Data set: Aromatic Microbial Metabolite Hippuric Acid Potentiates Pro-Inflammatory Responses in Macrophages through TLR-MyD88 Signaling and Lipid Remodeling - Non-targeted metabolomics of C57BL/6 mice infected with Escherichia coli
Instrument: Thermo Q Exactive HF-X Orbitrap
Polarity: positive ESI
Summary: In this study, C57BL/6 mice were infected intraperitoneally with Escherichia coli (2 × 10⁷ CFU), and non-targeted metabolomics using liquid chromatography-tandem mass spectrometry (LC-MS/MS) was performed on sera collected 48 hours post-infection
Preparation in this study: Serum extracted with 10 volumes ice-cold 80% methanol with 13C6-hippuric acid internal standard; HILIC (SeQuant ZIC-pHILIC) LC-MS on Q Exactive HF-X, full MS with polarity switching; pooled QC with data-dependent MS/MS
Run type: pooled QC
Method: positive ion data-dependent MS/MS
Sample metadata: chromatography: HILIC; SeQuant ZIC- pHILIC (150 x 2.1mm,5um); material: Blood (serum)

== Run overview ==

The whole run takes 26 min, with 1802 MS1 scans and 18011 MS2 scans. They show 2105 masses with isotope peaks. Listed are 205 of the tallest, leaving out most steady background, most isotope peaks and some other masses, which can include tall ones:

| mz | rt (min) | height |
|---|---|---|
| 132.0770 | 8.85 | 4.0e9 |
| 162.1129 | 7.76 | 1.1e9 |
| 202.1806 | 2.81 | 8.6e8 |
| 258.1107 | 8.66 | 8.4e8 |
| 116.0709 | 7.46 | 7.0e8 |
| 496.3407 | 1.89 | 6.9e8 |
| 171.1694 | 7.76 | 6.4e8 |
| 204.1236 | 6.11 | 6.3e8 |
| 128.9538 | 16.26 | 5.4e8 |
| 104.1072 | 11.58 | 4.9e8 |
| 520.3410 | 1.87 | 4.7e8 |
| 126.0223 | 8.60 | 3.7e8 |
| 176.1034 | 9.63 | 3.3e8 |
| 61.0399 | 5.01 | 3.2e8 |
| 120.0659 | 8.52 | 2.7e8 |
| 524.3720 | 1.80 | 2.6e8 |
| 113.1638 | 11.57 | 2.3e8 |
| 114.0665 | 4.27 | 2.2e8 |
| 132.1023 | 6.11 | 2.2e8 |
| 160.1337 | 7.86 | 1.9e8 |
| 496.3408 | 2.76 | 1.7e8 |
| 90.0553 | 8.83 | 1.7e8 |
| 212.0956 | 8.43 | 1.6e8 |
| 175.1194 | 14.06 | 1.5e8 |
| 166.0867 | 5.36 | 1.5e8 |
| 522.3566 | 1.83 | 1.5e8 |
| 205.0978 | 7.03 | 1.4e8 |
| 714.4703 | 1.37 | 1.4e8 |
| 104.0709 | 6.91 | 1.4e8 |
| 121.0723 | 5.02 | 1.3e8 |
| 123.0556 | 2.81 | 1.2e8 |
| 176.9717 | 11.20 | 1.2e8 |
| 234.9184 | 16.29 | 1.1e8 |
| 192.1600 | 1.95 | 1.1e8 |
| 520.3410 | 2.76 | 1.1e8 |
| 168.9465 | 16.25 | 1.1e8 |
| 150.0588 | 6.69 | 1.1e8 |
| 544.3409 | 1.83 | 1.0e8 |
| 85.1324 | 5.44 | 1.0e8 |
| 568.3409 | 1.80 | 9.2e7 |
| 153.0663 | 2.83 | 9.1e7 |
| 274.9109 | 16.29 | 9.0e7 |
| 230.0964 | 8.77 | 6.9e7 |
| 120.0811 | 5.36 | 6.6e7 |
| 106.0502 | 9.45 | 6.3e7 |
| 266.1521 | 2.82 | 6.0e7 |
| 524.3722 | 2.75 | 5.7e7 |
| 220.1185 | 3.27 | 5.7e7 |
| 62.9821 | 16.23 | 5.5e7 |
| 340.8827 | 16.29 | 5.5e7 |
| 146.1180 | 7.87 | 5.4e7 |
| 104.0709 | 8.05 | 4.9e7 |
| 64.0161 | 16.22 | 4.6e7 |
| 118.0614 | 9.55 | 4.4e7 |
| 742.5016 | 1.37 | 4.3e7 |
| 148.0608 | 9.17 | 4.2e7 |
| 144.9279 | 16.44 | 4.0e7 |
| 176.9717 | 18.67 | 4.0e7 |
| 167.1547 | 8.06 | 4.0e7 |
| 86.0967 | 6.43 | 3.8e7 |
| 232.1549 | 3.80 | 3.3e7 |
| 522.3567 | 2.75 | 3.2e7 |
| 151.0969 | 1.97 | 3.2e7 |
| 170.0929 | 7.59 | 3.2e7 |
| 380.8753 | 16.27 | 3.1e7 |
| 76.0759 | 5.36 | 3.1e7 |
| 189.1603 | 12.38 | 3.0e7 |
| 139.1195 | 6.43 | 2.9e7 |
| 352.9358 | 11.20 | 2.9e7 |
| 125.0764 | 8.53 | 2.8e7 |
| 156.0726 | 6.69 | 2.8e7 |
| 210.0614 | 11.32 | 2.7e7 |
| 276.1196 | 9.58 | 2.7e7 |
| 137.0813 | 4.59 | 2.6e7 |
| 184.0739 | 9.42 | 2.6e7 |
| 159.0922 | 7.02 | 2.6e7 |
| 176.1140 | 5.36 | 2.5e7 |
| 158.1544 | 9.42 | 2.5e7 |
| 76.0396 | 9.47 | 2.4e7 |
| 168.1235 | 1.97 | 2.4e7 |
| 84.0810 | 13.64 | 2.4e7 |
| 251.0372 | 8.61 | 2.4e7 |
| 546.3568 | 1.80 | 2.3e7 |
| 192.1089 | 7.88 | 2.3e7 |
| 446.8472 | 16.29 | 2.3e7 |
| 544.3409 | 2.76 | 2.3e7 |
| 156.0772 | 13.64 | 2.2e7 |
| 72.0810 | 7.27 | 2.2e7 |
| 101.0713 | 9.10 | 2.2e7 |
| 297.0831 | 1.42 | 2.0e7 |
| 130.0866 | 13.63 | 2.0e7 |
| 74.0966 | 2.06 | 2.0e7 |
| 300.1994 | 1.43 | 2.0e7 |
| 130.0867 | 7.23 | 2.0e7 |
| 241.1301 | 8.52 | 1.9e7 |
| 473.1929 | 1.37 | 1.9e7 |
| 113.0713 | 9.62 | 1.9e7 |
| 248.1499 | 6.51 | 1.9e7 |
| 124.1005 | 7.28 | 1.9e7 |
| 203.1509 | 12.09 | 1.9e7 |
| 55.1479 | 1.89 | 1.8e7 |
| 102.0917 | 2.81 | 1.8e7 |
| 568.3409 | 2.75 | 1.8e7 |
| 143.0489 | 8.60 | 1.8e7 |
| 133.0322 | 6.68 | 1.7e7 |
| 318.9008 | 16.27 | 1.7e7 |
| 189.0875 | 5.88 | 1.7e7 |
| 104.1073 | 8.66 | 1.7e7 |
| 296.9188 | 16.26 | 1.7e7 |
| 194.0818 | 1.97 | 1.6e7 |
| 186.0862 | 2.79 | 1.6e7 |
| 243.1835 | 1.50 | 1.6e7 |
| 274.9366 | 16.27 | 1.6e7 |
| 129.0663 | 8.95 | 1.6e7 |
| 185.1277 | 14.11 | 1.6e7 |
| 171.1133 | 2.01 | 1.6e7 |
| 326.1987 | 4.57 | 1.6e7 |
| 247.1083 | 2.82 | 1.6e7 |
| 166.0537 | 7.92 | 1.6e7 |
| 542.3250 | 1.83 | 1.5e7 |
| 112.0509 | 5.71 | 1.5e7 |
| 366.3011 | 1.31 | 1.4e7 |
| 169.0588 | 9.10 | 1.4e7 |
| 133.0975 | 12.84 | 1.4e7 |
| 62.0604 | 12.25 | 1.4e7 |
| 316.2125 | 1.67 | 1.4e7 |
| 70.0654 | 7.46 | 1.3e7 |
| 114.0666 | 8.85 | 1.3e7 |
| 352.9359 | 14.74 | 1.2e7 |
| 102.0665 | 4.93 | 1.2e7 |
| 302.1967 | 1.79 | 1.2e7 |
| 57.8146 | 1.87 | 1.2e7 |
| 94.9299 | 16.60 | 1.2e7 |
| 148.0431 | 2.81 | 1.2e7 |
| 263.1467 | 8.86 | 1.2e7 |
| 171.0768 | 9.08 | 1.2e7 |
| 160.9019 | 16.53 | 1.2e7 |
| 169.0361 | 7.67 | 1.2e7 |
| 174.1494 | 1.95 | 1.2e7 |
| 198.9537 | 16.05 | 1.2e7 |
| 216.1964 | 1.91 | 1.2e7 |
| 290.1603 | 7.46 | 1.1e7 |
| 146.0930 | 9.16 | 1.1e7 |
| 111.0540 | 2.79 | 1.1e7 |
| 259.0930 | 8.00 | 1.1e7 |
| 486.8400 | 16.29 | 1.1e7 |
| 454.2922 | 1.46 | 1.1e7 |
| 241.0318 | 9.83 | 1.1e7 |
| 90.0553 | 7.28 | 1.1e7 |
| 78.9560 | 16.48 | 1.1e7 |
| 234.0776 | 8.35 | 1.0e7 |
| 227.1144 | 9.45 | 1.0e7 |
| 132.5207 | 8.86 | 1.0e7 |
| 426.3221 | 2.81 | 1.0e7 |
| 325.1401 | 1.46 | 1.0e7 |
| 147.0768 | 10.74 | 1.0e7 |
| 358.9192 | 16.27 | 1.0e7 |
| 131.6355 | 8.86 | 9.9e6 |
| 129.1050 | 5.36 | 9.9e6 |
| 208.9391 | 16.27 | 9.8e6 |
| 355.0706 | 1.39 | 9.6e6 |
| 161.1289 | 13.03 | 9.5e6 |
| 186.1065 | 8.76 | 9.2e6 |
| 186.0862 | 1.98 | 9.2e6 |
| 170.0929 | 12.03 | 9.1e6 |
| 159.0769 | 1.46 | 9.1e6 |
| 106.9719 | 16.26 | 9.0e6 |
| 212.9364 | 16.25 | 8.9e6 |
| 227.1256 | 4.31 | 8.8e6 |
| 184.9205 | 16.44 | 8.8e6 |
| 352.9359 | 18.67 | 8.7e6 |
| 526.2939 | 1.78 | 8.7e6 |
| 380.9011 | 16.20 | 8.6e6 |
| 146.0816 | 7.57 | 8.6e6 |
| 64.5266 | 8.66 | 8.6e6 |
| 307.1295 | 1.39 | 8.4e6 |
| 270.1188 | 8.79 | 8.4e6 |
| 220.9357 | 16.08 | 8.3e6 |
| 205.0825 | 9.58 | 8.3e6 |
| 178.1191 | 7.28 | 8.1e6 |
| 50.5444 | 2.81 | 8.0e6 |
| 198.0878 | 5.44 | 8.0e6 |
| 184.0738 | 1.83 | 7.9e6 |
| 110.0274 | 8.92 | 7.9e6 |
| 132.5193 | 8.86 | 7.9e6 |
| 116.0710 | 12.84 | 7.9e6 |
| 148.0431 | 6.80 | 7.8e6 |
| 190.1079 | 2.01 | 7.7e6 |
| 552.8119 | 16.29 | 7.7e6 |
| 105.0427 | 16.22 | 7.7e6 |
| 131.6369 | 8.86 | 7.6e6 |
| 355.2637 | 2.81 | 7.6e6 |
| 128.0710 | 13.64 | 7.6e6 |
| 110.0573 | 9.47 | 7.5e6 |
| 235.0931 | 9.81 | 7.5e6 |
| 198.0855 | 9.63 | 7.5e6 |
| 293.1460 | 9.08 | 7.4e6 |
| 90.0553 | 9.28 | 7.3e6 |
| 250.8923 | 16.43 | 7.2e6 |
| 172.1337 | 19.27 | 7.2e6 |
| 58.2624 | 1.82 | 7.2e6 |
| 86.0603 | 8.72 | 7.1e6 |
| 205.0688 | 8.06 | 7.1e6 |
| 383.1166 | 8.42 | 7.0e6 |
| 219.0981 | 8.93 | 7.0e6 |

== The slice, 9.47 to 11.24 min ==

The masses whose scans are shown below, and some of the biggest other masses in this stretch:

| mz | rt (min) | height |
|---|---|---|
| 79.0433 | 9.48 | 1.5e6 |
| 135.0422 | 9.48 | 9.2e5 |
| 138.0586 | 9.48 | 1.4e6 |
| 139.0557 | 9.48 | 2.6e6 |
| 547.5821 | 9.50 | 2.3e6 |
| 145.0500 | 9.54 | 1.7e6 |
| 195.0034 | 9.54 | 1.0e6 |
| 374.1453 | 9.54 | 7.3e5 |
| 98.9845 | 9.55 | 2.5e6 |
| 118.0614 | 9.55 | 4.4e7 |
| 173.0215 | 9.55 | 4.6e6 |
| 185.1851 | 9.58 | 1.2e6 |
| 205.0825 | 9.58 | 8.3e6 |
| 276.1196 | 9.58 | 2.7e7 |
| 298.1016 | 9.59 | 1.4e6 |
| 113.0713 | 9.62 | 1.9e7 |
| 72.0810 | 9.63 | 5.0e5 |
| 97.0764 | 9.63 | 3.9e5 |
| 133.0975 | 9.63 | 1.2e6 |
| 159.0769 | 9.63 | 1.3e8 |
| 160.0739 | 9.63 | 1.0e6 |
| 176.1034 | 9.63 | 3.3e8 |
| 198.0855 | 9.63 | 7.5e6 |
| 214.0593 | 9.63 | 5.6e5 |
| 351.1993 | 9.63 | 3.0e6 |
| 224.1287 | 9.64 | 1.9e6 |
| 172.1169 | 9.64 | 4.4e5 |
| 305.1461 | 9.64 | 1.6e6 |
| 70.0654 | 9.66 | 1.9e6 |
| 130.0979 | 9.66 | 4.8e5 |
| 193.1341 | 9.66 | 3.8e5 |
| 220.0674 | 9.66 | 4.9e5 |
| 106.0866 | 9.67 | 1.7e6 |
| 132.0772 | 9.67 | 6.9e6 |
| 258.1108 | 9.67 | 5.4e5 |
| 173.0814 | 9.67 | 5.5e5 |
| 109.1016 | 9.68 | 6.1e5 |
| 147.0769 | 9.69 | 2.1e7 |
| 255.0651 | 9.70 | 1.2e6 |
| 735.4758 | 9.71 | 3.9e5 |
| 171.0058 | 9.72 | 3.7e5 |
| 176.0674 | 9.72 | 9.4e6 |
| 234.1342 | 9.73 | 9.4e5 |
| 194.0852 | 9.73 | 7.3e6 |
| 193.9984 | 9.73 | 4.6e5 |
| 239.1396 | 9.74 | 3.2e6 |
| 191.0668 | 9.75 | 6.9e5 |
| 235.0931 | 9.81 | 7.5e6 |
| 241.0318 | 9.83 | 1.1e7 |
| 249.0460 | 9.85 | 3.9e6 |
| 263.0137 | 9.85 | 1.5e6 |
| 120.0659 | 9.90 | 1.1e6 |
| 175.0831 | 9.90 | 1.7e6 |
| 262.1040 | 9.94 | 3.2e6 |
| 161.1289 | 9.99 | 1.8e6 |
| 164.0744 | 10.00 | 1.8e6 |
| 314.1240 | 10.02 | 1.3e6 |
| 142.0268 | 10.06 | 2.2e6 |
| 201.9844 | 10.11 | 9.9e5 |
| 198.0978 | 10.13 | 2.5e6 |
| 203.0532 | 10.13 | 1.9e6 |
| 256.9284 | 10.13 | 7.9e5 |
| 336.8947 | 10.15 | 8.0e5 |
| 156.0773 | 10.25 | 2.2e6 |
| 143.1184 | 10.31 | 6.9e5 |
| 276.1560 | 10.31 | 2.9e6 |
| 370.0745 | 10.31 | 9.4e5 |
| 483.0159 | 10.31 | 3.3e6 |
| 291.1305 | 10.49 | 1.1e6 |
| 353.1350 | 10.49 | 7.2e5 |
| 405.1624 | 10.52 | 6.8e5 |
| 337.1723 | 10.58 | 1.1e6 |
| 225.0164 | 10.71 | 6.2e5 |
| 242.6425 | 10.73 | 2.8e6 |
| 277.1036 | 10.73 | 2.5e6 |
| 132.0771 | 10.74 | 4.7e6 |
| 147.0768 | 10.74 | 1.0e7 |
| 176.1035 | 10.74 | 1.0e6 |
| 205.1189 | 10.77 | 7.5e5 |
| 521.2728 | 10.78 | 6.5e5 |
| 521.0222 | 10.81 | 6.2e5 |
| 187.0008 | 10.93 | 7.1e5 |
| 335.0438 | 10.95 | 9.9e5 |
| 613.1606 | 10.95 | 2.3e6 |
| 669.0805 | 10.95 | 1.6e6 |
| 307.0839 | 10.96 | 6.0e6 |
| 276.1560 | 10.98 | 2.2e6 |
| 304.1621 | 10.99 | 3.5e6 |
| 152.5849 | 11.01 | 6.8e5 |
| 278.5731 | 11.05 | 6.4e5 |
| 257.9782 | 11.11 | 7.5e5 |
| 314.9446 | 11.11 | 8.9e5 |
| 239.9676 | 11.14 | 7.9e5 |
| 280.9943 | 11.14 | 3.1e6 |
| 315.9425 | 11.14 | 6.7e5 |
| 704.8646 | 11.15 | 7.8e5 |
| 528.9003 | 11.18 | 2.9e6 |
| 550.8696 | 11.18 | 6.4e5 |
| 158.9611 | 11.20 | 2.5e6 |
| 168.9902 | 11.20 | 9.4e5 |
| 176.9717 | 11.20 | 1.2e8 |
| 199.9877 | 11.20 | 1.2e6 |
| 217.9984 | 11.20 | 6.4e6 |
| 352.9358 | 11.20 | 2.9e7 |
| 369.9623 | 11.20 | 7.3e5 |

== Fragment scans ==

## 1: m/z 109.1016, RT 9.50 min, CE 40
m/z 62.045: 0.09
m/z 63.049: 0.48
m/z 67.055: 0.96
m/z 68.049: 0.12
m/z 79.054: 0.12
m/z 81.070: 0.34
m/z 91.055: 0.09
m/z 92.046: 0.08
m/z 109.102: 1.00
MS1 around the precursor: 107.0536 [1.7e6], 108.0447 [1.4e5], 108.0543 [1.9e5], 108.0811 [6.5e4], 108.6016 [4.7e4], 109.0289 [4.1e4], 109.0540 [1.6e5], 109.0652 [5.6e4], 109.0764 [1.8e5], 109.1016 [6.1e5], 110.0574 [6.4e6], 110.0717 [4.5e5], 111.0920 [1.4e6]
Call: C8H13+; most likely C8H14O as [M+H-H2O]+. No structure assigned. This scan alone may not settle the call.
Assigned peaks: 67.055: C5H7+ loss of C3H6 | 79.054: C6H7+ loss of C2H6 | 81.070: C6H9+ loss of C2H4 | 109.102: C8H13+ (precursor)

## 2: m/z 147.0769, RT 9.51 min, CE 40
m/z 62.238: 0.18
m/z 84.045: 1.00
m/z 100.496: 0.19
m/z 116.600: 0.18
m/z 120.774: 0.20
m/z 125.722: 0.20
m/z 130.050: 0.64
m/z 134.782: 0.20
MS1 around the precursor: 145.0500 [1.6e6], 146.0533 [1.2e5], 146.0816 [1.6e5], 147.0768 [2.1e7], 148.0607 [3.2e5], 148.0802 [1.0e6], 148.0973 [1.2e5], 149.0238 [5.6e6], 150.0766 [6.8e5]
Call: Likely Glutamine, NC(=O)CCC(N)C(=O)O (C5H10N2O3, [M+H]+).
Possible structures for C5H10N2O3 [M+H]+ (probability): Glutamine, NC(=O)CCC(N)C(=O)O, p=0.79 | none of these, p=0.21
Assigned peaks: 84.045: C4H6NO+ loss of CH5NO2 | 130.050: C5H8NO3+ loss of NH3

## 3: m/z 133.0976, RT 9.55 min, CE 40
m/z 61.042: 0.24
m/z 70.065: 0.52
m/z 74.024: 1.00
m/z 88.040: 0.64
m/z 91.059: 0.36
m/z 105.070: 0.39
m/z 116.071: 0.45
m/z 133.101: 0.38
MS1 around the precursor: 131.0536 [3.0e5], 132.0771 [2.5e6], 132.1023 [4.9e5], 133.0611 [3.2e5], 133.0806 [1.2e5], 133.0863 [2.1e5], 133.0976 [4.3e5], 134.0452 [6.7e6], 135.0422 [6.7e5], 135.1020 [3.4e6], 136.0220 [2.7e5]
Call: Ion formula C5H13N2O2+; adduct and structure open. Class: Carboxylic acids and derivatives.
Assigned peaks: 70.065: C4H8N+ loss of CH5NO2 | 74.024: C2H4NO2+ loss of C3H9N | 88.040: C3H6NO2+ loss of C2H7N | 116.071: C5H10NO2+ loss of NH3

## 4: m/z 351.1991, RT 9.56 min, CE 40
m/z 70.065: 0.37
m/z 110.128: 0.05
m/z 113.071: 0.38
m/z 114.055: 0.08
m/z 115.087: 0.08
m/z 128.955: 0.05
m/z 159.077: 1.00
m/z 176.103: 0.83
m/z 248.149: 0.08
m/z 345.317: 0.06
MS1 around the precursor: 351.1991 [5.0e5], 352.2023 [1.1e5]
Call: Ion formula C12H27N6O6+; adduct and structure open. Class: Carboxylic acids and derivatives.
Assigned peaks: 70.065: C4H8N+ | 113.071: C5H9N2O+ | 114.055: C5H8NO2+ | 115.087: C5H11N2O+ | 159.077: C6H11N2O3+ loss of C6H16N4O3 | 176.103: C6H14N3O3+ loss of C6H13N3O3

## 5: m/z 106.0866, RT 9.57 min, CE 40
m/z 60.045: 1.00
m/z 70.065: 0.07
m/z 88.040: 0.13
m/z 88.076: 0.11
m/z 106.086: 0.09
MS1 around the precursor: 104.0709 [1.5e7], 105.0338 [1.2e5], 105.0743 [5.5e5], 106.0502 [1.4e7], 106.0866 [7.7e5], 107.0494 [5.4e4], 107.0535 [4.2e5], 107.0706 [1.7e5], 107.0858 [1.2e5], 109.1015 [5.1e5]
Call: C4H12NO2+; most likely C4H11NO2 as [M+H]+. No structure assigned.
Possible structures for C4H11NO2 [M+H]+ (probability): Diethanolamine, OCCNCCO, p=0.13 | none of these, p=0.87
Assigned peaks: 60.045: C2H6NO+ loss of C2H6O | 70.065: C4H8N+ loss of 2 H2O | 88.076: C4H10NO+ loss of H2O | 106.086: C4H12NO2+ (precursor)

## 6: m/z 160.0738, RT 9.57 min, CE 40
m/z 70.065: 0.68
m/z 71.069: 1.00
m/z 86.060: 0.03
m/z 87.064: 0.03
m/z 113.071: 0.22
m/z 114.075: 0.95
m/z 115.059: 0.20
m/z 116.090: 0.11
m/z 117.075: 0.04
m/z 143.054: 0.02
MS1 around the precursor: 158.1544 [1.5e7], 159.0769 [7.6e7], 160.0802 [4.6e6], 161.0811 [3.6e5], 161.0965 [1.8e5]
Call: Low-mass fragments fit 113.071 C5H9N2O+, 70.065 C4H8N+. The spectrum may be mixed.

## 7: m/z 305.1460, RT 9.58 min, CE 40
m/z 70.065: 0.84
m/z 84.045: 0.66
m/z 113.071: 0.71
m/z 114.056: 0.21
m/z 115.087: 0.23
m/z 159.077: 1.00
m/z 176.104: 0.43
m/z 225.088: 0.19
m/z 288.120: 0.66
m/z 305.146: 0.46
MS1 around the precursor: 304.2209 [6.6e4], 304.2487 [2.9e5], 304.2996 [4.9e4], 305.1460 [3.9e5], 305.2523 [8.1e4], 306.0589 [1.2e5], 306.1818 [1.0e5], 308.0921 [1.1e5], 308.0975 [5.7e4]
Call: Likely gamma-glutamylcitrulline, NC(=O)NCCCC(NC(=O)CCC(N)C(=O)O)C(=O)O (C11H20N4O6, [M+H]+). Class: Carboxylic acids and derivatives.
Possible structures for C11H20N4O6 [M+H]+ (probability): gamma-glutamylcitrulline, NC(=O)NCCCC(NC(=O)CCC(N)C(=O)O)C(=O)O, p=0.77 | none of these, p=0.23
Assigned peaks: 70.065: C4H8N+ | 84.045: C4H6NO+ | 113.071: C5H9N2O+ loss of C6H12N2O5 | 114.056: C5H8NO2+ loss of C6H13N3O4 | 115.087: C5H11N2O+ loss of C6H10N2O5 | 159.077: C6H11N2O3+ loss of C5H10N2O3 | 176.104: C6H14N3O3+ loss of C5H7NO3 | 225.088: C10H13N2O4+ | 288.120: C11H18N3O6+ loss of NH3 | 305.146: C11H21N4O6+ (precursor)

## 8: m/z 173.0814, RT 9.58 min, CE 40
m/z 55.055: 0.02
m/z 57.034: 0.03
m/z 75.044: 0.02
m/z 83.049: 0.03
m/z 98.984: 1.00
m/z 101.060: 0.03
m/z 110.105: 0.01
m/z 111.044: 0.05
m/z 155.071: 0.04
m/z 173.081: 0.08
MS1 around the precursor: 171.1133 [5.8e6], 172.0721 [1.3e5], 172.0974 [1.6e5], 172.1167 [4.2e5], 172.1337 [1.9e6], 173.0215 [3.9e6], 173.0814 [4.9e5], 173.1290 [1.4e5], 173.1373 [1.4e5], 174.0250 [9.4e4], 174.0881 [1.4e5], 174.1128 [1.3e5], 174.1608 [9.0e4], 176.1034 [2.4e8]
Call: Ion formula C8H13O4+; adduct and structure open. May be an in-source fragment. Some main peaks are unassigned, so the spectrum may be mixed. The spectrum may be mixed.

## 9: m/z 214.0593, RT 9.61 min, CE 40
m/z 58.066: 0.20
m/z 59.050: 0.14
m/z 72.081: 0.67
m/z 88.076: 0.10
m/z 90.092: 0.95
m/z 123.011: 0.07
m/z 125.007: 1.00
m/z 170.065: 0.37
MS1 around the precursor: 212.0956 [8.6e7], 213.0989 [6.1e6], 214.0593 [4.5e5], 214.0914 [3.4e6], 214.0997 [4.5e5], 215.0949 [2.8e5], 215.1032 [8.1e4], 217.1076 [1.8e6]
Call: Ion formula C6H13KN3O3+; adduct and structure open. Class: Carboxylic acids and derivatives. This ion alone may not settle the call. The spectrum may be mixed.
Assigned peaks: 58.066: C3H8N+ loss of C3H5KN2O3 | 59.050: C3H7O+ loss of C3H6KN3O2 | 72.081: C4H10N+ loss of C2H3KN2O3 | 88.076: C4H10NO+ loss of C2H3KN2O2 | 90.092: C4H12NO+ loss of C2HKN2O2

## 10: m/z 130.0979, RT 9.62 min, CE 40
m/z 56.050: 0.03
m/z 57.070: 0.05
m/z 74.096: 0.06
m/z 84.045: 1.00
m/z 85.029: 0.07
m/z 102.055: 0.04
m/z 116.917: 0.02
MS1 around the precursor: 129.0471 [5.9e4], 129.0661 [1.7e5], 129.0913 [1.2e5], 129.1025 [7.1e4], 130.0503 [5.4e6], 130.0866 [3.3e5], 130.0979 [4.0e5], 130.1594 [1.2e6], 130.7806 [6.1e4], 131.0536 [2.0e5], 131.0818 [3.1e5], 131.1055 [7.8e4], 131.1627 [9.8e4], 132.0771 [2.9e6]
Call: C5H12N3O+; most likely C5H11N3O as [M+H]+. No structure assigned. The spectrum may be mixed.
Possible structures for C5H11N3O [M+H]+ (probability): 4-guanidinobutanal, N=C(N)NCCCC=O, p=0.10 | none of these, p=0.90
Assigned peaks: 57.070: C4H9+ loss of CH3N3O | 74.096: C4H12N+ loss of CN2O | 84.045: C4H6NO+ loss of CH6N2

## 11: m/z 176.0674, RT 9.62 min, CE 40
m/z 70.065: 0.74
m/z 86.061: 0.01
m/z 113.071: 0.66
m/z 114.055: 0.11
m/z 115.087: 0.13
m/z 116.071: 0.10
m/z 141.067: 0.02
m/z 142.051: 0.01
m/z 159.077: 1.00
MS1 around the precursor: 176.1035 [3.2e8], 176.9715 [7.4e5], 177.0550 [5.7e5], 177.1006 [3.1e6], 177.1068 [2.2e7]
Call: Low-mass fragments fit 114.055 C5H8NO2+, 113.071 C5H9N2O+, 70.065 C4H8N+. The spectrum may be mixed.

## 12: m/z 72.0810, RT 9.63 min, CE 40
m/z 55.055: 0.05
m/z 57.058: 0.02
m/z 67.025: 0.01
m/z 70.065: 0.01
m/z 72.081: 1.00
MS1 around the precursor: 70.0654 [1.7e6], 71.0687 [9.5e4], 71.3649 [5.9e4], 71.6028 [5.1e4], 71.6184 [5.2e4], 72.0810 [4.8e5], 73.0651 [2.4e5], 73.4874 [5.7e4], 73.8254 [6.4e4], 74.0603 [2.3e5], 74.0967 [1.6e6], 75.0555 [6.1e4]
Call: Ion formula C4H10N+; adduct and structure open. May be an in-source fragment.
Assigned peaks: 55.055: C4H7+ loss of NH3 | 72.081: C4H10N+ (precursor)

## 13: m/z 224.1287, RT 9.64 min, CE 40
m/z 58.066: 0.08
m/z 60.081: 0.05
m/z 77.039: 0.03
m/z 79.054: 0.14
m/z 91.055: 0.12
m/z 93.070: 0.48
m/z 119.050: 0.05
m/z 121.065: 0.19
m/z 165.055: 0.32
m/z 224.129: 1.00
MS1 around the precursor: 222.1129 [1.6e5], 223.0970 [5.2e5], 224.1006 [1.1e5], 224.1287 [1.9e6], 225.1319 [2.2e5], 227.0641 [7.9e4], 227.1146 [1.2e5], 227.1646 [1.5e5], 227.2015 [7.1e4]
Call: Ion formula C12H18NO3+; adduct and structure open.
Possible structures for C12H18NO3 [M]+ (probability): tyrosine betaine, C[N+](C)(C)C(Cc1ccc(O)cc1)C(=O)O, p=0.10 | C[N+](C)(C)CC(OC(=O)O)c1ccccc1 (in silico), p=0.05 | none of these, p=0.85
Assigned peaks: 58.066: C3H8N+ loss of C9H10O3 | 60.081: C3H10N+ loss of C9H8O3 | 77.039: C6H5+ loss of C6H13NO3 | 79.054: C6H7+ loss of C6H11NO3 | 91.055: C7H7+ loss of C5H11NO3 | 93.070: C7H9+ loss of C5H9NO3 | 119.050: C8H7O+ loss of C4H11NO2 | 121.065: C8H9O+ loss of C4H9NO2 | 165.055: C9H9O3+ loss of C3H9N | 224.129: C12H18NO3+ (precursor)

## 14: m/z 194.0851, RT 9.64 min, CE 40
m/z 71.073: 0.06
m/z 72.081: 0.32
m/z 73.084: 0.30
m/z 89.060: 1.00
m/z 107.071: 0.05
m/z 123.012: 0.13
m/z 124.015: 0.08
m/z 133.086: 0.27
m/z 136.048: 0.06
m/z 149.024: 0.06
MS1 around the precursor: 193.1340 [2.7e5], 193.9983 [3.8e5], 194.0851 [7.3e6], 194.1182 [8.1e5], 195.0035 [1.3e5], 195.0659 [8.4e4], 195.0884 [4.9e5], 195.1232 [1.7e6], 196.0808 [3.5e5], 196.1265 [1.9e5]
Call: Ion formula C7H16NO3S+; adduct and structure open.
Assigned peaks: 72.081: C4H10N+ loss of C3H6O3S | 89.060: C4H9O2+ loss of C3H7NOS | 107.071: C4H11O3+ loss of C3H5NS | 123.012: C3H7O3S+ loss of C4H9N | 133.086: C6H13O3+ loss of CH3NS

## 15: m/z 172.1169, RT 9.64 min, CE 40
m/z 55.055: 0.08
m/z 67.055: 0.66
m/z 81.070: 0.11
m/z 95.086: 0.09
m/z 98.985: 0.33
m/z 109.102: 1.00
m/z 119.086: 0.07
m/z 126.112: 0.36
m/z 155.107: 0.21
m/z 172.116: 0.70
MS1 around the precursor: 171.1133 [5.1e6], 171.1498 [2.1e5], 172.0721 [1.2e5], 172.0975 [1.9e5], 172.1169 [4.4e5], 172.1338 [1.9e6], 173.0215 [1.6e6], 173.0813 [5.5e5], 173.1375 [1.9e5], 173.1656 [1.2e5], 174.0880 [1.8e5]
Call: Tentative composition C9H18NS+. The spectrum may be mixed.
Assigned peaks: 55.055: C4H7+ loss of C5H11NS | 67.055: C5H7+ loss of C4H11NS | 81.070: C6H9+ loss of C3H9NS | 95.086: C7H11+ loss of C2H7NS | 109.102: C8H13+ loss of CH5NS | 172.116: C9H18NS+ (precursor)

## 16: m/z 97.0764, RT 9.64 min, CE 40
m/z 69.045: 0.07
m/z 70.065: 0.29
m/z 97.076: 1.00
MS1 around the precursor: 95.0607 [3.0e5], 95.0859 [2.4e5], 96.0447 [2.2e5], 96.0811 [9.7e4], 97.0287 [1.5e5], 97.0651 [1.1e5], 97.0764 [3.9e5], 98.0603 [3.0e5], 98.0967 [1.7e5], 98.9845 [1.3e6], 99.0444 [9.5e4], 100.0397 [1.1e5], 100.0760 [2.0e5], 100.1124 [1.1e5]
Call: Ion formula C5H9N2+; adduct and structure open. This ion alone may not settle the call.
Assigned peaks: 69.045: C3H5N2+ loss of C2H4 | 70.065: C4H8N+ loss of HCN | 97.076: C5H9N2+ (precursor)

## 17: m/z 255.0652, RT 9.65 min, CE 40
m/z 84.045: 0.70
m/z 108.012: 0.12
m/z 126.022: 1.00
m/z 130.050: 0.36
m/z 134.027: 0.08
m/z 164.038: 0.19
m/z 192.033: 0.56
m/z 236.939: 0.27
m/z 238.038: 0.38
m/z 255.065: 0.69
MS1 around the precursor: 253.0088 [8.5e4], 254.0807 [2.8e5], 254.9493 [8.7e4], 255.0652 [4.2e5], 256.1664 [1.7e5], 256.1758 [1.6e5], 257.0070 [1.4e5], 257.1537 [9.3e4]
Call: Likely Glutaurine, NC(CCC(=O)NCCS(=O)(=O)O)C(=O)O (C7H14N2O6S, [M+H]+). Class: Carboxylic acids and derivatives.
Possible structures for C7H14N2O6S [M+H]+ (probability): Glutaurine, NC(CCC(=O)NCCS(=O)(=O)O)C(=O)O, p=0.80 | none of these, p=0.20
Assigned peaks: 84.045: C4H6NO+ loss of C3H9NO5S | 108.012: C2H6NO2S+ loss of C5H9NO4 | 126.022: C2H8NO3S+ loss of C5H7NO3 | 130.050: C5H8NO3+ loss of C2H7NO3S | 134.027: C4H8NO2S+ loss of C3H7NO4 | 164.038: C5H10NO3S+ loss of C2H5NO3 | 192.033: C6H10NO4S+ loss of CH5NO2 | 238.038: C7H12NO6S+ loss of NH3 | 255.065: C7H15N2O6S+ (precursor)

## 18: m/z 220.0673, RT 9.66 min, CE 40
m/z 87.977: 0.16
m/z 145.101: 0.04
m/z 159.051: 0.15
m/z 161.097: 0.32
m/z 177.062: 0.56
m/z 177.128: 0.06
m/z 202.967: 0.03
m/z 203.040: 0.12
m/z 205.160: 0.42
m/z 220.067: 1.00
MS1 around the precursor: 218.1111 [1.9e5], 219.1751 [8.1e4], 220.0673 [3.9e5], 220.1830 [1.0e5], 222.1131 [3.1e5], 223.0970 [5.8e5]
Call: Appears at about the same time as scan 9, and together they fit one molecule, C6H13N3O3, as [M+K]+ there and [M+2Na-H]+ here. Without that clue: Neutral losses: NH3 to 203.040, HNCO to 177.062.

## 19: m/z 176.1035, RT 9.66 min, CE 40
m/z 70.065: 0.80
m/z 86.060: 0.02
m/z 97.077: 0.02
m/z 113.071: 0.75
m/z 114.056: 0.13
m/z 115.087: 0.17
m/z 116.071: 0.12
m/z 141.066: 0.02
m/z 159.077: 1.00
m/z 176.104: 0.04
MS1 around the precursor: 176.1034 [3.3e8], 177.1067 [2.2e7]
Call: Appears at about the same time as scan 9, and together they fit one molecule, C6H13N3O3, as [M+K]+ there and [M+H]+ here. Putatively Citrulline (C6H13N3O3, [M+H]+): NC(=O)NCCCC(N)C(=O)O. Compound class: Carboxylic acids and derivatives.
Assigned peaks: 70.065: C4H8N+ loss of C2H6N2O3 | 86.060: C4H8NO+ loss of C2H6N2O2 | 97.077: C5H9N2+ loss of CH5NO3 | 113.071: C5H9N2O+ loss of CH5NO2 | 114.056: C5H8NO2+ loss of CH6N2O | 115.087: C5H11N2O+ loss of CH3NO2 | 116.071: C5H10NO2+ loss of CH4N2O | 141.066: C6H9N2O2+ loss of H2O + NH3 | 159.077: C6H11N2O3+ loss of NH3 | 176.104: C6H14N3O3+ (precursor)

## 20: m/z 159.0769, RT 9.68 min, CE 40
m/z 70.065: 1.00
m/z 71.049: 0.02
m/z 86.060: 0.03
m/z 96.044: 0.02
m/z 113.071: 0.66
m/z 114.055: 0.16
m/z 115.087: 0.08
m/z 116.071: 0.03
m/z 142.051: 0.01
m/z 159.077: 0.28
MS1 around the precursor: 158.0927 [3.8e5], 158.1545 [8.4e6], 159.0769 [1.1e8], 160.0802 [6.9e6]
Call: Elutes with scan 19, and together they fit one molecule, C6H13N3O3, as [M+H]+ there and [M+H-NH3]+ here. That would make the ion C6H11N2O3+.
Assigned peaks: 70.065: C4H8N+ loss of C2H3NO3 | 113.071: C5H9N2O+ loss of CH2O2 | 114.055: C5H8NO2+ loss of CH3NO | 115.087: C5H11N2O+ loss of CO2 | 159.077: C6H11N2O3+ (precursor)

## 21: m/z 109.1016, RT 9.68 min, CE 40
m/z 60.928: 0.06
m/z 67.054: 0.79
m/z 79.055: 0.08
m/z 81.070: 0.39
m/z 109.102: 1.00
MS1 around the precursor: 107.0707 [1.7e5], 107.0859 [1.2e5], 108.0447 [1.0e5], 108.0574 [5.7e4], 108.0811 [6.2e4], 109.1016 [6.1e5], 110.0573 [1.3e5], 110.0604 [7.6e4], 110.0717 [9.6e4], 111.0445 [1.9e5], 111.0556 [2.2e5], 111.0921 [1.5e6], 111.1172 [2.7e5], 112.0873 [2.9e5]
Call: Ion formula C8H13+; adduct and structure open.
Assigned peaks: 67.054: C5H7+ loss of C3H6 | 79.055: C6H7+ loss of C2H6 | 81.070: C6H9+ loss of C2H4 | 109.102: C8H13+ (precursor)

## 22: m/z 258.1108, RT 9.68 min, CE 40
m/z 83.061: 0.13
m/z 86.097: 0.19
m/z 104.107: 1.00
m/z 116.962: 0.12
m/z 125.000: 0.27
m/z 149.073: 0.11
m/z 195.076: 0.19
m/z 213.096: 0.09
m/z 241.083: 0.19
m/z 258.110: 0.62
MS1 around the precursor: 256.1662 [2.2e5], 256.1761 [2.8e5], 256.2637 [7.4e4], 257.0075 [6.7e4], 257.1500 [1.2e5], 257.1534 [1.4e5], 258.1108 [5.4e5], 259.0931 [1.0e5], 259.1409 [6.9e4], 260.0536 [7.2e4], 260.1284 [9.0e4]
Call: Ion formula C8H21NO6P+; adduct and structure open. Class: Glycerophospholipids.
Assigned peaks: 86.097: C5H12N+ loss of C3H9O6P | 104.107: C5H14NO+ loss of C3H7O5P | 125.000: C2H6O4P+ loss of C6H15NO2 | 258.110: C8H21NO6P+ (precursor)

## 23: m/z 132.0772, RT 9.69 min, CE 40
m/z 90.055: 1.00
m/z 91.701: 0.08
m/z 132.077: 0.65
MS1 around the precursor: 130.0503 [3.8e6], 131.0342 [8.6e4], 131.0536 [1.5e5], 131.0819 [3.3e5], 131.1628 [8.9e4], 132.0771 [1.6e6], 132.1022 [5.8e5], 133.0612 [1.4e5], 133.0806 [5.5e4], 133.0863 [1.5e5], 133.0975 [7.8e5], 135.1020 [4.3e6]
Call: Likely Creatine, CN(CC(=O)O)C(=N)N (C4H9N3O2, [M+H]+). Class: Carboxylic acids and derivatives. This scan alone may not settle the call.
Possible structures for C4H9N3O2 [M+H]+ (probability): Creatine, CN(CC(=O)O)C(=N)N, p=0.83 | none of these, p=0.17
Assigned peaks: 90.055: C3H8NO2+ loss of CH2N2 | 132.077: C4H10N3O2+ (precursor)

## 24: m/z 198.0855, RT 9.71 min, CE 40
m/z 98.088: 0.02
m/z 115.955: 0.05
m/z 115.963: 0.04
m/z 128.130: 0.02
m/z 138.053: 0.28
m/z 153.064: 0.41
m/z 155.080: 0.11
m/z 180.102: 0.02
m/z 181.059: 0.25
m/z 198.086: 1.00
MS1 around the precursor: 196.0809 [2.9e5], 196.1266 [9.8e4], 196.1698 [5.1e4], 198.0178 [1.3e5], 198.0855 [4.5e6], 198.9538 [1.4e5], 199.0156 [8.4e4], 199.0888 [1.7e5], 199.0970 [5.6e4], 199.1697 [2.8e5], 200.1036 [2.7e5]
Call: Elutes with scan 19, and the two masses fit one molecule, C6H13N3O3, as [M+H]+ there and [M+Na]+ here. Likely Citrulline, NC(=O)NCCCC(N)C(=O)O (C6H13N3O3, [M+Na]+). Class: Carboxylic acids and derivatives.
Possible structures for C6H13N3O3 [M+Na]+ (probability): Citrulline, NC(=O)NCCCC(N)C(=O)O, p=0.87 | none of these, p=0.13
Assigned peaks: 138.053: C5H9NNaO2+ loss of CH4N2O | 153.064: C5H10N2NaO2+ loss of CH3NO | 155.080: C5H12N2NaO2+ loss of HNCO | 181.059: C6H10N2NaO3+ loss of NH3 | 198.086: C6H13N3NaO3+ (precursor)

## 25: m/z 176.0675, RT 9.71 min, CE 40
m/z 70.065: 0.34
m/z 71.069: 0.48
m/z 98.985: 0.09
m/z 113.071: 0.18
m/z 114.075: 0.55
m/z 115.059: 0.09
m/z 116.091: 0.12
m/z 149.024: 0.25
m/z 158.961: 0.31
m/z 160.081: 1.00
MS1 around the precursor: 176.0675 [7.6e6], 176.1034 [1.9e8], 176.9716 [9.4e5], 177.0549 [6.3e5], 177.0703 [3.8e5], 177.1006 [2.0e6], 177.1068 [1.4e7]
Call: Low-mass fragments fit 113.071 C5H9N2O+, 70.065 C4H8N+. The spectrum may be mixed.

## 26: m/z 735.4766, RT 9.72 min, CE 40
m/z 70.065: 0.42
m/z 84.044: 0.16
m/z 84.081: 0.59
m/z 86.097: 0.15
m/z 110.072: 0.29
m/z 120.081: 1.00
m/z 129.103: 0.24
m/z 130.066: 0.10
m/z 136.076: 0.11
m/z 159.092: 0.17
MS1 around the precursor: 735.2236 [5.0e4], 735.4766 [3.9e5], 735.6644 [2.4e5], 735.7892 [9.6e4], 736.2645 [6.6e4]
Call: Low-mass fragments fit 159.092 C10H11N2+, 136.076 C8H10NO+, 130.066 C9H8N+, 129.103 C6H13N2O+, 120.081 C8H10N+, 110.072 C5H8N3+, 86.097 C5H12N+, 84.081 C5H10N+, 84.044 C4H6NO+, 70.065 C4H8N+. The spectrum may be mixed.

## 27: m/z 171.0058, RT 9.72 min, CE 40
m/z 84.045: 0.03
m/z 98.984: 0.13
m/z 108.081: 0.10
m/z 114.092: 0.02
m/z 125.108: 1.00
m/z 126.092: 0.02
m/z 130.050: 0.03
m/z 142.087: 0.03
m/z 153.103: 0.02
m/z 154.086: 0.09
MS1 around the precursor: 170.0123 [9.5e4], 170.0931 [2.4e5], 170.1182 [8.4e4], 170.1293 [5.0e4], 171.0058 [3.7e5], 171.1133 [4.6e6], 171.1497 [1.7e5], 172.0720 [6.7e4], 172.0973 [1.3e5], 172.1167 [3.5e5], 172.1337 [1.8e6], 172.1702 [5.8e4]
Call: Tentative composition C3H8O6P+. The spectrum may be mixed.

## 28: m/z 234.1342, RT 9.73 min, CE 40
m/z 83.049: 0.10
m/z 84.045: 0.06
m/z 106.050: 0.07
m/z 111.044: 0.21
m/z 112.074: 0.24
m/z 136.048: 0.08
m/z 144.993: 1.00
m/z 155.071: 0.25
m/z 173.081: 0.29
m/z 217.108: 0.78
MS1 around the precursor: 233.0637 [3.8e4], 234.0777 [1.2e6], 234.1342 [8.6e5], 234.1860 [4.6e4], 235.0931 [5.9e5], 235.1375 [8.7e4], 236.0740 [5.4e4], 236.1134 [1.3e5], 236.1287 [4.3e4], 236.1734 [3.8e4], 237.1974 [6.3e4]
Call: Ion formula C10H20NO5+; adduct and structure open. The spectrum may be mixed.
Assigned peaks: 83.049: C5H7O+ loss of C5H13NO4 | 111.044: C6H7O2+ | 155.071: C8H11O3+ | 173.081: C8H13O4+ loss of C2H7NO | 217.108: C10H17O5+ loss of NH3

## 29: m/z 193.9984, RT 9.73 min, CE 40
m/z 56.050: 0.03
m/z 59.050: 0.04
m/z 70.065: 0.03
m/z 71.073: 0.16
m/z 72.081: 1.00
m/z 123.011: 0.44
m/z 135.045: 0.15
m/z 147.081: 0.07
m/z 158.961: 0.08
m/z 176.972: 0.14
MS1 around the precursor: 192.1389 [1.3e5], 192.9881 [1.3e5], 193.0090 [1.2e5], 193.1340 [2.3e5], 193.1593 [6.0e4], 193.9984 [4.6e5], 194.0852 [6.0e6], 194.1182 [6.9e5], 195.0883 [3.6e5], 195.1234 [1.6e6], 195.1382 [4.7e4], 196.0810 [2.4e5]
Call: CH10NO6P2+; most likely CH6O6P2 as [M+NH4]+. No structure assigned. Some main peaks are unassigned, so the spectrum may be mixed. The spectrum may be mixed.

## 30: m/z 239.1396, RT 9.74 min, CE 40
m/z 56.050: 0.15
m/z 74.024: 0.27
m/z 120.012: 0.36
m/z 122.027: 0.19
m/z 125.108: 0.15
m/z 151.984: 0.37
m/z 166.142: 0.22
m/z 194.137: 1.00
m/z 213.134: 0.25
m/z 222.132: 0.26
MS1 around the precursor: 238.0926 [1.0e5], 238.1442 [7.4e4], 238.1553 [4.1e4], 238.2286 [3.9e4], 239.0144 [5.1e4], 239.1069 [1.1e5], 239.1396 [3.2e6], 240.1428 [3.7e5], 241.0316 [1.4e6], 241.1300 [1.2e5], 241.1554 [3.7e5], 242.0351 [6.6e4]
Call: Tentative composition C12H19N2O3+. This spectrum alone may not be enough to confirm it. Some main peaks are unassigned, so the spectrum may be mixed.

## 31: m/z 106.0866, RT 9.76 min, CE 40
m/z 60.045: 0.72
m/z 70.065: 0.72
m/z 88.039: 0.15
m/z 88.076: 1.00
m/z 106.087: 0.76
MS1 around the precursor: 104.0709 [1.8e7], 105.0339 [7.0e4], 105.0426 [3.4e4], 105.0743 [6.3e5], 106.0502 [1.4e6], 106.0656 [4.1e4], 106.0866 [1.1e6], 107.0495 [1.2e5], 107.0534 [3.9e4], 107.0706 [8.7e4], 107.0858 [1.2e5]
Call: Best structure, with high confidence: Diethanolamine, OCCNCCO (C4H11NO2, [M+H]+). Class: Organonitrogen compounds.
Possible structures for C4H11NO2 [M+H]+ (probability): Diethanolamine, OCCNCCO, p=0.90 | none of these, p=0.10
Assigned peaks: 60.045: C2H6NO+ loss of C2H6O | 70.065: C4H8N+ loss of 2 H2O | 88.076: C4H10NO+ loss of H2O | 106.087: C4H12NO2+ (precursor)

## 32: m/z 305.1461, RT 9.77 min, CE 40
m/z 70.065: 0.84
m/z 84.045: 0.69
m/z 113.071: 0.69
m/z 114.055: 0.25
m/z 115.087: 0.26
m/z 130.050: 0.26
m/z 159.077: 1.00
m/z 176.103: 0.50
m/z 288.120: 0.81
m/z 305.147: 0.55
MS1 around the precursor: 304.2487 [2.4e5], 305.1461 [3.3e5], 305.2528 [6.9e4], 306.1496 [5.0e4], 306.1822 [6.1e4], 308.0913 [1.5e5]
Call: Likely gamma-glutamylcitrulline, NC(=O)NCCCC(NC(=O)CCC(N)C(=O)O)C(=O)O (C11H20N4O6, [M+H]+). Class: Carboxylic acids and derivatives.
Possible structures for C11H20N4O6 [M+H]+ (probability): gamma-glutamylcitrulline, NC(=O)NCCCC(NC(=O)CCC(N)C(=O)O)C(=O)O, p=0.76 | none of these, p=0.24
Assigned peaks: 70.065: C4H8N+ | 84.045: C4H6NO+ | 113.071: C5H9N2O+ loss of C6H12N2O5 | 114.055: C5H8NO2+ loss of C6H13N3O4 | 115.087: C5H11N2O+ loss of C6H10N2O5 | 130.050: C5H8NO3+ loss of C6H13N3O3 | 159.077: C6H11N2O3+ loss of C5H10N2O3 | 176.103: C6H14N3O3+ loss of C5H7NO3 | 288.120: C11H18N3O6+ loss of NH3 | 305.147: C11H21N4O6+ (precursor)

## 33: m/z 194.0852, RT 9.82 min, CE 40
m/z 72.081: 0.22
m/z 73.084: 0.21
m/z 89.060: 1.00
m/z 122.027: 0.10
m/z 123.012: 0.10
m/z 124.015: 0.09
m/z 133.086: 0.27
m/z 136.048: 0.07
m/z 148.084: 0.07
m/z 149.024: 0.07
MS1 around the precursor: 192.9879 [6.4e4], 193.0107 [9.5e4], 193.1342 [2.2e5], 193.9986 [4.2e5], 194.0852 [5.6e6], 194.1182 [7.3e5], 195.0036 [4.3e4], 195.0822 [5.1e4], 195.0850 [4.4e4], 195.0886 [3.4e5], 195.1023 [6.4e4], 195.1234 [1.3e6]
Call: Tentative composition C7H16NO3S+.
Assigned peaks: 72.081: C4H10N+ loss of C3H6O3S | 89.060: C4H9O2+ loss of C3H7NOS | 122.027: C3H8NO2S+ loss of C4H8O | 123.012: C3H7O3S+ loss of C4H9N | 133.086: C6H13O3+ loss of CH3NS

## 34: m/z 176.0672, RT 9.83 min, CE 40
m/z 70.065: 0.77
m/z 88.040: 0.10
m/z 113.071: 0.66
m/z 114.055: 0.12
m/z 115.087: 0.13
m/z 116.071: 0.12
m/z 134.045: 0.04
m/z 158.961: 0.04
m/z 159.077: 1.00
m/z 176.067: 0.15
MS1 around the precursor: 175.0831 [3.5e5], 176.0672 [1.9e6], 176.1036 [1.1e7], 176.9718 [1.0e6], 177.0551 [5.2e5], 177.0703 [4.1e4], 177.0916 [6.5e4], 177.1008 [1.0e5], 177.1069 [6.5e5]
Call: Tentative composition C5H10N3O4+. This spectrum alone may not be enough to confirm it. The spectrum may be mixed.

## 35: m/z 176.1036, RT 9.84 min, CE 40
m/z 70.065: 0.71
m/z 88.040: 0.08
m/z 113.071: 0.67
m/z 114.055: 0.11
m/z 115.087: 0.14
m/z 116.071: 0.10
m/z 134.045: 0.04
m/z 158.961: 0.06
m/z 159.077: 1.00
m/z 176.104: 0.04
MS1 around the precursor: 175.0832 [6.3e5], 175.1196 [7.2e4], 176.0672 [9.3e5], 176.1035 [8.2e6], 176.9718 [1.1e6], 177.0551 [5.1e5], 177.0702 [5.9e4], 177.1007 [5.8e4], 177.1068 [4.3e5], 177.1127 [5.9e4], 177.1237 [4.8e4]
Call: This mass peaks at the same time as that of scan 9, and the two masses fit one molecule, C6H13N3O3, as [M+K]+ there and [M+H]+ here. Neutral formula C6H13N3O3 ([M+H]+); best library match Citrulline, SMILES NC(=O)NCCCC(N)C(=O)O. Compound class: Organic acids and derivatives / Carboxylic acids and derivatives.
Assigned peaks: 70.065: C4H8N+ loss of C2H6N2O3 | 113.071: C5H9N2O+ loss of CH5NO2 | 114.055: C5H8NO2+ loss of CH6N2O | 115.087: C5H11N2O+ loss of CH3NO2 | 116.071: C5H10NO2+ loss of CH4N2O | 159.077: C6H11N2O3+ loss of NH3 | 176.104: C6H14N3O3+ (precursor)

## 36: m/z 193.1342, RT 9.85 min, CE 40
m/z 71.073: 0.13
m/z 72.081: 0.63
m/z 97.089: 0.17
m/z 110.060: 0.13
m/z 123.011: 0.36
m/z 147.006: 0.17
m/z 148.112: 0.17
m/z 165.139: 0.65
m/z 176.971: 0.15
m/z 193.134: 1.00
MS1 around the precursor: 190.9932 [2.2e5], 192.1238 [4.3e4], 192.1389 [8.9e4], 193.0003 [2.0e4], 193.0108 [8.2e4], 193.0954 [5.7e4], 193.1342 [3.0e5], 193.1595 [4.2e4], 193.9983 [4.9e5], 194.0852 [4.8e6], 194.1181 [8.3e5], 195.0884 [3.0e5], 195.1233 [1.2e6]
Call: Ion formula C11H17N2O+; adduct and structure open.
Assigned peaks: 72.081: C4H10N+ loss of C7H7NO | 110.060: C6H8NO+ loss of C5H9N | 148.112: C10H14N+ loss of CH3NO | 165.139: C10H17N2+ loss of CO | 193.134: C11H17N2O+ (precursor)

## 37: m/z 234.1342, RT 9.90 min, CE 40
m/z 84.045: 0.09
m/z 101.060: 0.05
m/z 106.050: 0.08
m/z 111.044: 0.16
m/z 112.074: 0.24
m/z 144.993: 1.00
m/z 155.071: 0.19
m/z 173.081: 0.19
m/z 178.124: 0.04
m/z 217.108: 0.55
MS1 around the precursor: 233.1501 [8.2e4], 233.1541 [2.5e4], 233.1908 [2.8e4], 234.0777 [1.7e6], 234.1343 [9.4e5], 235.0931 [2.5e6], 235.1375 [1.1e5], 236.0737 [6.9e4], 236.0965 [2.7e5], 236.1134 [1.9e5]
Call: Ion formula C10H20NO5+; adduct and structure open. The spectrum may be mixed.

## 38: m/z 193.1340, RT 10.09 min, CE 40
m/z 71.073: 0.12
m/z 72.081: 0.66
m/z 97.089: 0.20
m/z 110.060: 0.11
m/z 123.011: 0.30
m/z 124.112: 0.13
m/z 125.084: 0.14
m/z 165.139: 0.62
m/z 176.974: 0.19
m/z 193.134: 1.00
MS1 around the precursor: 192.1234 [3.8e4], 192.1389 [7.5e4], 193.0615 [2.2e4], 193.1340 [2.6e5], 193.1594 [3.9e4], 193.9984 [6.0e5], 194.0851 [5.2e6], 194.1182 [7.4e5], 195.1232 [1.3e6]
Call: Ion formula C11H17N2O+; adduct and structure open.
Assigned peaks: 72.081: C4H10N+ loss of C7H7NO | 110.060: C6H8NO+ loss of C5H9N | 124.112: C8H14N+ loss of C3H3NO | 165.139: C10H17N2+ loss of CO | 193.134: C11H17N2O+ (precursor)

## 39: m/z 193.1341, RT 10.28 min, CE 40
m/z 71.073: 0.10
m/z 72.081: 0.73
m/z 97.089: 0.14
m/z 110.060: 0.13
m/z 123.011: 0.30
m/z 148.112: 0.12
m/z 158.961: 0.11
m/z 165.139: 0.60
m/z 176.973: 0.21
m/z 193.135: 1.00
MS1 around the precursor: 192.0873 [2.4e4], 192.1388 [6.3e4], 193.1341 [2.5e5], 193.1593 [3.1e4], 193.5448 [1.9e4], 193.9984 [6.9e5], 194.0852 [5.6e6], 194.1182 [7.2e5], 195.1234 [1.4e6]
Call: Ion formula C11H17N2O+; adduct and structure open.
Assigned peaks: 72.081: C4H10N+ loss of C7H7NO | 110.060: C6H8NO+ loss of C5H9N | 148.112: C10H14N+ loss of CH3NO | 165.139: C10H17N2+ loss of CO | 193.135: C11H17N2O+ (precursor)

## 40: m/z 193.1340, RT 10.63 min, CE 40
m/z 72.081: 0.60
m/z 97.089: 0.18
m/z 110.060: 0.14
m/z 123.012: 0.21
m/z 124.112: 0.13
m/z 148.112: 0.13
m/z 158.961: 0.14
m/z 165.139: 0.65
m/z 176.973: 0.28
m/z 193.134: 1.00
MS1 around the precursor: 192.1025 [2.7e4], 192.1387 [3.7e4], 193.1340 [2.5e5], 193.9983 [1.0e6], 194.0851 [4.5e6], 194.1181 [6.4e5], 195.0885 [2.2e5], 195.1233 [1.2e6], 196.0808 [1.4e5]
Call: Ion formula C11H17N2O+; adduct and structure open.
Assigned peaks: 72.081: C4H10N+ loss of C7H7NO | 110.060: C6H8NO+ loss of C5H9N | 124.112: C8H14N+ loss of C3H3NO | 148.112: C10H14N+ loss of CH3NO | 165.139: C10H17N2+ loss of CO | 193.134: C11H17N2O+ (precursor)

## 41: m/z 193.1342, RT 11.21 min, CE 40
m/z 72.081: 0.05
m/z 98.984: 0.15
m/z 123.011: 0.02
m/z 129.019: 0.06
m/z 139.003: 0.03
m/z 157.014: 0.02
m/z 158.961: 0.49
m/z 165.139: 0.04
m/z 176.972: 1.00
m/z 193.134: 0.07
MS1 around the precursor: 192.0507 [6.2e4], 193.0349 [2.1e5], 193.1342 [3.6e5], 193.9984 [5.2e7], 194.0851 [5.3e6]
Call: Tentative composition C11H17N2O+. This spectrum alone may not be enough to confirm it. Some main peaks are unassigned, so the spectrum may be mixed.

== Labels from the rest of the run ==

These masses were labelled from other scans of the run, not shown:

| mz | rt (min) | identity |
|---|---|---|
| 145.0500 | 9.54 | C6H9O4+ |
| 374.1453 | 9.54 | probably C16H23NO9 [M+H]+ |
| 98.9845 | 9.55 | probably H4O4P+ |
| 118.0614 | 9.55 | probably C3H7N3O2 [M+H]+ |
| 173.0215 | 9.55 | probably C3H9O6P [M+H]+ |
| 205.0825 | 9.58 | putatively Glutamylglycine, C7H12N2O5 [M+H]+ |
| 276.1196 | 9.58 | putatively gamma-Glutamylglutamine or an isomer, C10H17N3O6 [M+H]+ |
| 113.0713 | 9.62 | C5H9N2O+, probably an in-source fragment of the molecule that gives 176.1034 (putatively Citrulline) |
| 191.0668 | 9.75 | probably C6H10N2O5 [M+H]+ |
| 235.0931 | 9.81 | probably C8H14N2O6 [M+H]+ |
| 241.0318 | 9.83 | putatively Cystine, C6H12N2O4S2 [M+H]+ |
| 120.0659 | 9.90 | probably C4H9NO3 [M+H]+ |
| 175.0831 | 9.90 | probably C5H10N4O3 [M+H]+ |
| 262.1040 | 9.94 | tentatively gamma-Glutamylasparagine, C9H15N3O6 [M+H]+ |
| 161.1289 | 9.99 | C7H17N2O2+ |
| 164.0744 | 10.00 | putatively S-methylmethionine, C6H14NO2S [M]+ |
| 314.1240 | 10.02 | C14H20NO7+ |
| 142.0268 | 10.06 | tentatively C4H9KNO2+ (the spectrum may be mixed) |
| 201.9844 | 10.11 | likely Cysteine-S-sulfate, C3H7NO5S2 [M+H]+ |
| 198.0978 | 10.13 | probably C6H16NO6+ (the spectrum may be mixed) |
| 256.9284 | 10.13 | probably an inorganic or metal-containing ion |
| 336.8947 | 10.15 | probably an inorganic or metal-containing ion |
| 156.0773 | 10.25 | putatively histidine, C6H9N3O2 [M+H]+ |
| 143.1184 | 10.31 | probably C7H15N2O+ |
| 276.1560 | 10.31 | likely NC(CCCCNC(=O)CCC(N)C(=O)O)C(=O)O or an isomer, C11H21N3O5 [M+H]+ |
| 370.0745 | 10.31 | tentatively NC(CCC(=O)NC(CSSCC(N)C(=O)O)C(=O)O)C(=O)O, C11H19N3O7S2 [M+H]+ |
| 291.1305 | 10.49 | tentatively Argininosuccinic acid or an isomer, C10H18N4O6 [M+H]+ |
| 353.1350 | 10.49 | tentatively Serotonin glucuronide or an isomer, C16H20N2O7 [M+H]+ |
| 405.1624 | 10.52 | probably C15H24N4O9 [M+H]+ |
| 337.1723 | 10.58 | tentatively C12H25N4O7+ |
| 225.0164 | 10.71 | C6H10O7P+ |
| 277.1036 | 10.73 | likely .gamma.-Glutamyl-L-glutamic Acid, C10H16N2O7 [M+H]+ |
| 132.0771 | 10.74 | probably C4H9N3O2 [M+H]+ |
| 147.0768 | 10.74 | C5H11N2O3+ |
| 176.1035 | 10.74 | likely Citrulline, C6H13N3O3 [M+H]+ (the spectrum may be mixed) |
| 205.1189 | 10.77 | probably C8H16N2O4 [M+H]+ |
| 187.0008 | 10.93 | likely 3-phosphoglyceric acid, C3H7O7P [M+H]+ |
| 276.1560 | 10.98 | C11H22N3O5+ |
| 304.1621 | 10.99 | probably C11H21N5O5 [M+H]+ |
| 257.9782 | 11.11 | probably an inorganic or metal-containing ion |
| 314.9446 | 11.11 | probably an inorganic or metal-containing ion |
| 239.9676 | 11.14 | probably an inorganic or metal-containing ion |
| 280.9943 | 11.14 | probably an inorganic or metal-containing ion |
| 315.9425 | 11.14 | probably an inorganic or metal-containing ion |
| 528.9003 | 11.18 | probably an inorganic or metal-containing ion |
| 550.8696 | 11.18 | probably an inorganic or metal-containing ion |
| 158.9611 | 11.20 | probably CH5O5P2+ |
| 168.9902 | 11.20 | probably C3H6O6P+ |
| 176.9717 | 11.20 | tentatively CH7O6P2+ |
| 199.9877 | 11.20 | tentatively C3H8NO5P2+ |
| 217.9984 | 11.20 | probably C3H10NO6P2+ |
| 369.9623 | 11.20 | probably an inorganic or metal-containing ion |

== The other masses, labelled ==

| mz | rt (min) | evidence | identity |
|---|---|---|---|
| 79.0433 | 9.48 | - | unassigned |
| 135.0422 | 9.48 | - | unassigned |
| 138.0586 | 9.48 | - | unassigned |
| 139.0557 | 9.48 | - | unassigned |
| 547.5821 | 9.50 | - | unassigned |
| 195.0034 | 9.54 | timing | probably [M+Na]+ of the molecule that gives 173.0215 (C3H9O6P) |
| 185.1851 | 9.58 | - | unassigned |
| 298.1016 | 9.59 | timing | probably [M+Na]+ of the molecule that gives 276.1196 (putatively gamma-Glutamylglutamine or an isomer) |
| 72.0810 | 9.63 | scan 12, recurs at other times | C4H10N+ (perhaps background, or a peak's tail) |
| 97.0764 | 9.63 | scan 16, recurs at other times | probably C5H9N2+ (perhaps background, or a peak's tail) |
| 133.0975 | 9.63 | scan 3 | C5H13N2O2+ |
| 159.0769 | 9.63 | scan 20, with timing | probably [M+H-NH3]+ of the molecule that gives 176.1034 (putatively Citrulline) |
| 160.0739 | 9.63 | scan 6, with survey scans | probably an isotope peak of 159.0769 |
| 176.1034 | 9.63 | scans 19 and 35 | putatively Citrulline, C6H13N3O3 [M+H]+ |
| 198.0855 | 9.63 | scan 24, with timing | probably [M+Na]+ of the molecule that gives 176.1034 (putatively Citrulline) |
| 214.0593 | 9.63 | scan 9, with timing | probably [M+K]+ of the molecule that gives 176.1034 (putatively Citrulline) |
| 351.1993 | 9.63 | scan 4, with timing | probably [2M+H]+ of the molecule that gives 176.1034 (putatively Citrulline) |
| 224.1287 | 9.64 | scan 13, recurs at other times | C12H18NO3+ (perhaps background, or a peak's tail) |
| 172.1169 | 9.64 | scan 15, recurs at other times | tentatively C9H18NS+ (the spectrum may be mixed) (perhaps background, or a peak's tail) |
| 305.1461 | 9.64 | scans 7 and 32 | likely gamma-glutamylcitrulline, C11H20N4O6 [M+H]+ |
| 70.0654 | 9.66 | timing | probably an in-source fragment of the molecule that gives 176.1034 (putatively Citrulline) |
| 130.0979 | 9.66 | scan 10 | probably C5H11N3O [M+H]+ (the spectrum may be mixed) |
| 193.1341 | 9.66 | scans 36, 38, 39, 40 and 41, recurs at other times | C11H17N2O+ (perhaps background, or a peak's tail) |
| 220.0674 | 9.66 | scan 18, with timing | probably [M+2Na-H]+ of the molecule that gives 176.1034 (putatively Citrulline) |
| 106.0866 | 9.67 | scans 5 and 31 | Diethanolamine, C4H11NO2 [M+H]+, usually a lab contaminant |
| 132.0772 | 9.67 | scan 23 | likely Creatine, C4H9N3O2 [M+H]+ |
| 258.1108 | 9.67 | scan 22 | C8H21NO6P+ |
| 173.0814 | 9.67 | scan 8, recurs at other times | probably C8H13O4+ (the spectrum may be mixed) (perhaps background, or a peak's tail) |
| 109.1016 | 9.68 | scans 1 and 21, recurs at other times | probably C8H14O [M+H-H2O]+ (perhaps background, or a peak's tail) |
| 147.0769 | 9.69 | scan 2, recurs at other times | likely Glutamine, C5H10N2O3 [M+H]+ (perhaps background, or a peak's tail) |
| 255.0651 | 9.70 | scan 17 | likely Glutaurine, C7H14N2O6S [M+H]+ |
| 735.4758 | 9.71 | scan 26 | unassigned |
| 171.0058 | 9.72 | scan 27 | tentatively C3H8O6P+ (the spectrum may be mixed) |
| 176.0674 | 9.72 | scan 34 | tentatively C5H10N3O4+ (the spectrum may be mixed) |
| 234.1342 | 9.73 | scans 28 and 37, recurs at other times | C10H20NO5+ (the spectrum may be mixed) (perhaps background, or a peak's tail) |
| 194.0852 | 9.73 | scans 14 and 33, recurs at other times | C7H16NO3S+ (perhaps background, or a peak's tail) |
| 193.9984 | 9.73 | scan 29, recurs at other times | probably CH6O6P2 [M+NH4]+ (the spectrum may be mixed) (perhaps background, or a peak's tail) |
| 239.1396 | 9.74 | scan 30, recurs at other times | tentatively C12H19N2O3+ (the spectrum may be mixed) (perhaps background, or a peak's tail) |
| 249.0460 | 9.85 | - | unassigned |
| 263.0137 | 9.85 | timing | probably [M+Na]+ of the molecule that gives 241.0318 (putatively Cystine) |
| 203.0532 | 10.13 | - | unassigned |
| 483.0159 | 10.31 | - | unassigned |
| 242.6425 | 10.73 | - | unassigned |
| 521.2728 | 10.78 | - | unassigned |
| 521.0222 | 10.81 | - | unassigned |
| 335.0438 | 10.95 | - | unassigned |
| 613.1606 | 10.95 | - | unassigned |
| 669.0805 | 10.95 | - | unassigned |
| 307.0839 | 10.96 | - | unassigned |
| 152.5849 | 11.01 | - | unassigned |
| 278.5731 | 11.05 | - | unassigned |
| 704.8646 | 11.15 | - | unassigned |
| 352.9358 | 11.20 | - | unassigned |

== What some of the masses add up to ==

- At 9.55 min, 2 masses probably come from one molecule, C3H9O6P: 173.0215 [M+H]+ and 195.0034 [M+Na]+.
- At 9.58 min, 2 masses probably come from one molecule, putatively gamma-Glutamylglutamine or an isomer (C10H17N3O6): 276.1196 [M+H]+ and 298.1016 [M+Na]+.
- At 9.63 min, 8 masses probably come from one molecule, putatively Citrulline (C6H13N3O3): 176.1034 [M+H]+, 198.0855 [M+Na]+, 214.0593 [M+K]+, 220.0674 [M+2Na-H]+, 351.1993 [2M+H]+, 159.0769 [M+H-NH3]+, 70.0654 fragment and 113.0713 fragment.
- At 9.83 min, 2 masses probably come from one molecule, putatively Cystine (C6H12N2O4S2): 241.0318 [M+H]+ and 263.0137 [M+Na]+.